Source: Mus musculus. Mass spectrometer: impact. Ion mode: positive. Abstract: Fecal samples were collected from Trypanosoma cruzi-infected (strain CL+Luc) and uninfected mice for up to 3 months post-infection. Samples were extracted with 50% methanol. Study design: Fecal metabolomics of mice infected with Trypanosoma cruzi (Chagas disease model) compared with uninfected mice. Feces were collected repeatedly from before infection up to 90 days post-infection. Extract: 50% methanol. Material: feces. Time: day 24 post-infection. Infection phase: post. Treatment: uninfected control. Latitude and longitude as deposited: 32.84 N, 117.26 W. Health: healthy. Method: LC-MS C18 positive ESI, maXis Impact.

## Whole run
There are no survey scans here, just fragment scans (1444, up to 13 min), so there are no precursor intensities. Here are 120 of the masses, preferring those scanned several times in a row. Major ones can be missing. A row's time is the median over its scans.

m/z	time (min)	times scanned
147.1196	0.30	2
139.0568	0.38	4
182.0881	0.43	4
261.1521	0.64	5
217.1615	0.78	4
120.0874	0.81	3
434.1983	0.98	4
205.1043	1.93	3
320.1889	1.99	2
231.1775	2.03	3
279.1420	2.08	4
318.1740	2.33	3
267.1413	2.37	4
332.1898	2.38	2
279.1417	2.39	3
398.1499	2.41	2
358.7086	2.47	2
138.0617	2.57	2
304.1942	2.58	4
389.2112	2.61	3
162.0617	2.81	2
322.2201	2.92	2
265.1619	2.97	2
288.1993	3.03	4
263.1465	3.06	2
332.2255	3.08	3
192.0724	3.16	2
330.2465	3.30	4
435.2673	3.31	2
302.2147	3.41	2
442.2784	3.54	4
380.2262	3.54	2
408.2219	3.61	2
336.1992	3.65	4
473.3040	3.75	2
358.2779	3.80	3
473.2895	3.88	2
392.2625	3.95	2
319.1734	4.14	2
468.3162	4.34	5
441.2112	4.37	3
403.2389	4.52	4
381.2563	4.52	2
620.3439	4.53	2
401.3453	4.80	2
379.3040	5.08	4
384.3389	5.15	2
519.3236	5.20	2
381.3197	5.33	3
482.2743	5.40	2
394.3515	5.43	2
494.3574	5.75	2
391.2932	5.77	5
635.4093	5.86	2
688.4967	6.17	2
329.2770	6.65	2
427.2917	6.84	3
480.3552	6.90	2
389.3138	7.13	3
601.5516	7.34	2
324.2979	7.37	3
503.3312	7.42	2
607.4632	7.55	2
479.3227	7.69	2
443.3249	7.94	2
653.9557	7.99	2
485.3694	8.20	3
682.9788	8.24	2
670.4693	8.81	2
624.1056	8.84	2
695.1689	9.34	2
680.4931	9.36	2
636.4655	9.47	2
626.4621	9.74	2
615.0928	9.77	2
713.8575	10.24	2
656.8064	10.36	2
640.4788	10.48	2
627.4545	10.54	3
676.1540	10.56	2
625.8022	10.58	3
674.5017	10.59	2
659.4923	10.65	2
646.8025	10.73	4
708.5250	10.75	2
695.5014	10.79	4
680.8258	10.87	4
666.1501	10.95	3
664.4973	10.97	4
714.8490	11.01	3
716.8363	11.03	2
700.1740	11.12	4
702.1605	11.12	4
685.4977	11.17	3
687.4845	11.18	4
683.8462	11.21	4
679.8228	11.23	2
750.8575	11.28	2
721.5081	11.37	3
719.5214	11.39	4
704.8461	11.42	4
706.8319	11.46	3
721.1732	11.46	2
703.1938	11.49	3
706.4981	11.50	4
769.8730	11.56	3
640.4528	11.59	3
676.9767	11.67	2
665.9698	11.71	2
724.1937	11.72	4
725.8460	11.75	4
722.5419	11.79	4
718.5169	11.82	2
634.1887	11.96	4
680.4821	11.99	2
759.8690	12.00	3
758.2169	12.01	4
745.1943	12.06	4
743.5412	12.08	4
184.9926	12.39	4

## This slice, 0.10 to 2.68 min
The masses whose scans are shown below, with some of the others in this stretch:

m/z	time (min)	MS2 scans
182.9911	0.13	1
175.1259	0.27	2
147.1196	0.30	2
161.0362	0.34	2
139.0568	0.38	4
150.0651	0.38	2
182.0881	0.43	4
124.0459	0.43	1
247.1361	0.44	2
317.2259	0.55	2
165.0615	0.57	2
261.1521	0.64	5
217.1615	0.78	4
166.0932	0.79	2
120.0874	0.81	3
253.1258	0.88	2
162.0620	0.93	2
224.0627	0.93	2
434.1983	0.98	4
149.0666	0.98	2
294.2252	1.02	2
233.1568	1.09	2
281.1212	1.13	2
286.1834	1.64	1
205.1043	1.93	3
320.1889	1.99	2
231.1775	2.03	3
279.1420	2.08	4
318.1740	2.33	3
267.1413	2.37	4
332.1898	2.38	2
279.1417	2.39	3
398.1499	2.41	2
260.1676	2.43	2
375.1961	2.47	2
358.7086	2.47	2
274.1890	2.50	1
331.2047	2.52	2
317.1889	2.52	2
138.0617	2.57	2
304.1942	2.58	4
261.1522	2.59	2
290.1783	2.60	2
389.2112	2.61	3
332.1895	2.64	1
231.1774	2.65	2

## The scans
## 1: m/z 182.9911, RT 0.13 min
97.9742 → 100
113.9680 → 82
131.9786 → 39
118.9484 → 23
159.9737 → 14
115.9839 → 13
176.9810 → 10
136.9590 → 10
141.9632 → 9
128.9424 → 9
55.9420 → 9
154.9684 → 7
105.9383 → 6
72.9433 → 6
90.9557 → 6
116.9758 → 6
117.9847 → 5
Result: Likely inorganic or metal-containing ion.

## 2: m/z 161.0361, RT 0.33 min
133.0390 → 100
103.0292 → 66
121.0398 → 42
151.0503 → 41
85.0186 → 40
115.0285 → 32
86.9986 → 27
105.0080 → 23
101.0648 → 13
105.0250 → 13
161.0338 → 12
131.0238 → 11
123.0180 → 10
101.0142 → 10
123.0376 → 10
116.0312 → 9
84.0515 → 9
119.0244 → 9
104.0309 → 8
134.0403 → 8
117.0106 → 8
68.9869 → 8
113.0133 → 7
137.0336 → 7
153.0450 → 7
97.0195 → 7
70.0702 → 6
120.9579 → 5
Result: Formula candidates: C8H5N2O2+ 0.83. Top candidate: [M+H]+ of C8H4N2O2.

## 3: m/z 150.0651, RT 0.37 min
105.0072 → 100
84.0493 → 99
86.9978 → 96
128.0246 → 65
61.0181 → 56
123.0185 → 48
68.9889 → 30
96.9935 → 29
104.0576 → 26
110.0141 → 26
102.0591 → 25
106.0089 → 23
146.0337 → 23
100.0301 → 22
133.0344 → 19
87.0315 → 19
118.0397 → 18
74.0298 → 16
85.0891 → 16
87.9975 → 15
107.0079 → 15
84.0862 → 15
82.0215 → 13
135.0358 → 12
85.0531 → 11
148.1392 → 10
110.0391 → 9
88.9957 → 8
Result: Mass differences fit CH4O to 118.0397, C2H7N to 105.0072.

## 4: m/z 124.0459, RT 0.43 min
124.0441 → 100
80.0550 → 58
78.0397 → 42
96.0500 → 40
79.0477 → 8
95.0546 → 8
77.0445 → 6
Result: Mass differences fit CO to 96.0500, CO2 to 80.0550, CH2O2 to 78.0397.

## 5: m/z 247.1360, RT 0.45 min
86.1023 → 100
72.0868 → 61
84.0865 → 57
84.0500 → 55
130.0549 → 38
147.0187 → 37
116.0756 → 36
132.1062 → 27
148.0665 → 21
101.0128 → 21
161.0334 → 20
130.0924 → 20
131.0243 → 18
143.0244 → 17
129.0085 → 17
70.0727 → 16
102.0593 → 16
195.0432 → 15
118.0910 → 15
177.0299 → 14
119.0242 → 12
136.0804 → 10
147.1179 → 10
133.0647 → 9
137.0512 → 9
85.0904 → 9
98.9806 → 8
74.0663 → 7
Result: Best ion formula, uncertain: C15H19O3+. The call may need more than this one scan. Much of the strong signal is not assigned to this ion.

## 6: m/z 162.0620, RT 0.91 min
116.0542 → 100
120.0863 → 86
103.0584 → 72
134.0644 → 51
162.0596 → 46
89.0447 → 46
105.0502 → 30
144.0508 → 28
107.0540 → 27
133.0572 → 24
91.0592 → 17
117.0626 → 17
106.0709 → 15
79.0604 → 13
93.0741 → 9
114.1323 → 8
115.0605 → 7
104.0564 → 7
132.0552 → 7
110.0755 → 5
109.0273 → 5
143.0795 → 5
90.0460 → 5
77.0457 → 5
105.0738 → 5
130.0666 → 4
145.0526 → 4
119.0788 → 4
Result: C6H12NO2S+; most likely C6H11NO2S as [M+H]+. No structure assigned.
Peaks: m/z 91.0592 C4H11S+; m/z 103.0584 C5H11S+; m/z 107.0540 C4H11OS+; m/z 116.0542 C5H10NS+; m/z 134.0644 C5H12NOS+; m/z 162.0596 precursor

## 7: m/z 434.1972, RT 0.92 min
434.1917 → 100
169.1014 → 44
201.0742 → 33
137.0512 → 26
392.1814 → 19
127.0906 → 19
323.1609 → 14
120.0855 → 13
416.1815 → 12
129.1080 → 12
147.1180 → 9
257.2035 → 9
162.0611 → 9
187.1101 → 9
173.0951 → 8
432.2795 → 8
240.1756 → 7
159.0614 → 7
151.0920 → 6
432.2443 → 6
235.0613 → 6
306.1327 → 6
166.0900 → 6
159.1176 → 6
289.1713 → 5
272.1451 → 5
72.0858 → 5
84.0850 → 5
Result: Mass differences fit C6H10O5 to 272.1451.

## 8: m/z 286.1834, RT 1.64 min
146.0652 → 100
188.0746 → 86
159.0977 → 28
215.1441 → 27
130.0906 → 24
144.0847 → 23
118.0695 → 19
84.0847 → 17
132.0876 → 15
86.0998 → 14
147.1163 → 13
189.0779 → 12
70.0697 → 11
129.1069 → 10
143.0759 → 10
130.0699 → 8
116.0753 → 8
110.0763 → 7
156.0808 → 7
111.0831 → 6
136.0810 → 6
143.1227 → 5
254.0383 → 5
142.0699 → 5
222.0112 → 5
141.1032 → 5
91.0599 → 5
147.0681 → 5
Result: Formula candidates: C15H28NO2S+ 0.33.

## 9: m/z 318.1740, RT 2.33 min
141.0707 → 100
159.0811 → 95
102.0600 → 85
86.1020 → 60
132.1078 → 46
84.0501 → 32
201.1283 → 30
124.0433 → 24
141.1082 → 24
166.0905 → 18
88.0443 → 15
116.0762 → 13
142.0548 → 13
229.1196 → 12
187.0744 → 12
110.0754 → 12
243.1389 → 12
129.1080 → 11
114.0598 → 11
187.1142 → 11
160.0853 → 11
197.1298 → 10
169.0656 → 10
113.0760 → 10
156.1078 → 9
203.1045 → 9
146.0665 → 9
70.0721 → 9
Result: Reads as calcium adduct ion (CaC17H28NO2+).

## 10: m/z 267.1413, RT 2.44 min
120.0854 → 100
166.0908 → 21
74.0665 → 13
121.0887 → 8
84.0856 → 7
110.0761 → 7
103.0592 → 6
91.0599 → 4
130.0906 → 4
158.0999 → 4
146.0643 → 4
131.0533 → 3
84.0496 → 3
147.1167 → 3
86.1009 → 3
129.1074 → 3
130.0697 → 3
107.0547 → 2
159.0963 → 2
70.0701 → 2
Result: Best ion formula, uncertain: C18H19O2+. The call may need more than this one scan. Much of the strong signal is not assigned to this ion.

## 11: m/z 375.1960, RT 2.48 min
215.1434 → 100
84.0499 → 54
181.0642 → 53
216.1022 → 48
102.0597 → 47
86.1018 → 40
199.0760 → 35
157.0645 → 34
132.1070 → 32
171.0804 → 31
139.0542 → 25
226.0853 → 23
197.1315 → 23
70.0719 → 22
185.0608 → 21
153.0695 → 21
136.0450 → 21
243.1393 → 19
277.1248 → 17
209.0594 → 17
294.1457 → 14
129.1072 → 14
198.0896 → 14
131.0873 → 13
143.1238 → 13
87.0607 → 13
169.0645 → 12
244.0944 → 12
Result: Reads as calcium adduct ion (CaC16H34N3O2Cl+).

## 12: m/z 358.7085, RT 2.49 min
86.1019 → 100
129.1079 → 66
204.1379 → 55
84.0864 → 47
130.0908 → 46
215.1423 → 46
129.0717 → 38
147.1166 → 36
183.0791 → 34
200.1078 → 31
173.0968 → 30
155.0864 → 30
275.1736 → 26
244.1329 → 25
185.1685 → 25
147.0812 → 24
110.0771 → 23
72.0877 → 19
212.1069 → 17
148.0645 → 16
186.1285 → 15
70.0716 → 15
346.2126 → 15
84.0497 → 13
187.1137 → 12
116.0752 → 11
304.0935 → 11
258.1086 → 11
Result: No confident match or formula.

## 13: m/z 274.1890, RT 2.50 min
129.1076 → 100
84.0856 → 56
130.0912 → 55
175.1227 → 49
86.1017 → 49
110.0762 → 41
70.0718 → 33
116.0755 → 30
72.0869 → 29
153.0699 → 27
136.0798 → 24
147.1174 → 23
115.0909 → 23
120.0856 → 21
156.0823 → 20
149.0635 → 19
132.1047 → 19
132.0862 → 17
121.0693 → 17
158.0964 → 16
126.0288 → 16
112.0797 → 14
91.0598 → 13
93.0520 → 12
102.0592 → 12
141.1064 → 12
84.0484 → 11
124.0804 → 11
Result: Not annotated.

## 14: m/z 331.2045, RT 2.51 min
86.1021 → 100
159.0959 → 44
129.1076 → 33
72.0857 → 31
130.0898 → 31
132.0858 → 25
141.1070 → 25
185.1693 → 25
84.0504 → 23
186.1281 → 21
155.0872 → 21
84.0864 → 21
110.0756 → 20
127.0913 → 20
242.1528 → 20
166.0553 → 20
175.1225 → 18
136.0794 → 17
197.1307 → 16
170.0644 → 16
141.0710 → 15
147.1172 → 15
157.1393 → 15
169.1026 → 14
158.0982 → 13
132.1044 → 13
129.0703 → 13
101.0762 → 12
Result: No confident match or formula.

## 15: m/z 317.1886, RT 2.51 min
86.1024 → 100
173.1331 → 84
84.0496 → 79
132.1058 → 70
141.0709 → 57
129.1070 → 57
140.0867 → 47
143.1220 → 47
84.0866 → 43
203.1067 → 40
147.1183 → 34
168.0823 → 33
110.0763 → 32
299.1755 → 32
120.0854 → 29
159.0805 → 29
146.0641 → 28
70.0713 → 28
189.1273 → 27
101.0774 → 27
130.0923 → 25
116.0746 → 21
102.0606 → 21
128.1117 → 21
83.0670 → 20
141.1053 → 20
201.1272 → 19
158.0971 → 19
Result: Unassigned.

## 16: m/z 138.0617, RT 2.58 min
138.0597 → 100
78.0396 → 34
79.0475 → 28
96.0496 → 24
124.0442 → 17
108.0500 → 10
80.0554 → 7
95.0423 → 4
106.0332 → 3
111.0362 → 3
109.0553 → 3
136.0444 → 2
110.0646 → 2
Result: Mass differences fit CH2O to 108.0500, C2H4O2 to 78.0396.

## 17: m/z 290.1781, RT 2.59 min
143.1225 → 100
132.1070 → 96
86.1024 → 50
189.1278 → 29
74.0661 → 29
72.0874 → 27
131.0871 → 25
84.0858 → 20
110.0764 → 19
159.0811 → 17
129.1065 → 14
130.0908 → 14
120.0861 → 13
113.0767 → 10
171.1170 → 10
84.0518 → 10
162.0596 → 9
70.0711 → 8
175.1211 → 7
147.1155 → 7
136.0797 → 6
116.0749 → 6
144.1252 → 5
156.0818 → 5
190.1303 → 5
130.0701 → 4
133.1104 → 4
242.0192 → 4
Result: Unassigned.

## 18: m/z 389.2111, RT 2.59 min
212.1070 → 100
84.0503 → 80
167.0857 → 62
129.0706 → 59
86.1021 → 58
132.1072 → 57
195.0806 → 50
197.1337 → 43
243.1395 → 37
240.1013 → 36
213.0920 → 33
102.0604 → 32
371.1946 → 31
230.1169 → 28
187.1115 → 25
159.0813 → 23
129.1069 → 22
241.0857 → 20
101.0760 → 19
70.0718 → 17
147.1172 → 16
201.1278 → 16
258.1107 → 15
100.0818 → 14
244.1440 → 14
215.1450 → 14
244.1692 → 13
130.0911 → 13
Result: Unassigned.

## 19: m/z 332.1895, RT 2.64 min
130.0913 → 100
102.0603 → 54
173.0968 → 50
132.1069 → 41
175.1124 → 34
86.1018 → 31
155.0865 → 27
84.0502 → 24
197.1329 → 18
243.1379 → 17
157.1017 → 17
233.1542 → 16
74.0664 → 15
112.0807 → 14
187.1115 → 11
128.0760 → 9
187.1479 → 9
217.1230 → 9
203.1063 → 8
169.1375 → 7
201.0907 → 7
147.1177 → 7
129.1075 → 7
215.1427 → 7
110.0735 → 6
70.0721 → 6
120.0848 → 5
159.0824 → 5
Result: Best ion formula, uncertain: C19H26NO4+. This scan alone may not settle the call. Much of the strong signal is not assigned to this ion.

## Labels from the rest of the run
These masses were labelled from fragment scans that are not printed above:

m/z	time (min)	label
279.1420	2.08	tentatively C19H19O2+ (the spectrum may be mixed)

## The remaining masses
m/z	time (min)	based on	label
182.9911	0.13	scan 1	probably an inorganic or metal-containing ion
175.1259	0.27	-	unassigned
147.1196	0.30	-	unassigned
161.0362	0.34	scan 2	unassigned
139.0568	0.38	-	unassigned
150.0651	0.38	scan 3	unassigned
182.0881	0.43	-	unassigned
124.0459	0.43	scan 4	unassigned
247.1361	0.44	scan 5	tentatively C15H19O3+ (the spectrum may be mixed)
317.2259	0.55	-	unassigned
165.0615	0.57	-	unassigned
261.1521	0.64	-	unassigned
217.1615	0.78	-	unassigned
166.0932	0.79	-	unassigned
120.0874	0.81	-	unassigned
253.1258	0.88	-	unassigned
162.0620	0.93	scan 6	probably C6H11NO2S [M+H]+
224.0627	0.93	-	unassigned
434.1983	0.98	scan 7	unassigned
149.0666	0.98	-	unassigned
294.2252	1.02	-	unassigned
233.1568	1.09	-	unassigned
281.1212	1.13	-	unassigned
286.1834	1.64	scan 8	unassigned
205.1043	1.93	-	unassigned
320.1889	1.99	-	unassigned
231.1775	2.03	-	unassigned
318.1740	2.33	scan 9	probably a calcium adduct ion
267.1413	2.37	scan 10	tentatively C18H19O2+ (the spectrum may be mixed)
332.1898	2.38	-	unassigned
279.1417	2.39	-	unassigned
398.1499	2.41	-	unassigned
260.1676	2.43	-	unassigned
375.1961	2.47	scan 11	probably a calcium adduct ion
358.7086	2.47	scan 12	unassigned
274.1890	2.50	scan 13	unassigned
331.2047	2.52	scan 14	unassigned
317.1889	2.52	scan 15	unassigned
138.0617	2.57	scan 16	unassigned
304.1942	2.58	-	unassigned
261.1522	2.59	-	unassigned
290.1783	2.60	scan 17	unassigned
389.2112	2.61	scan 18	unassigned
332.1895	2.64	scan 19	tentatively C19H26NO4+ (the spectrum may be mixed)
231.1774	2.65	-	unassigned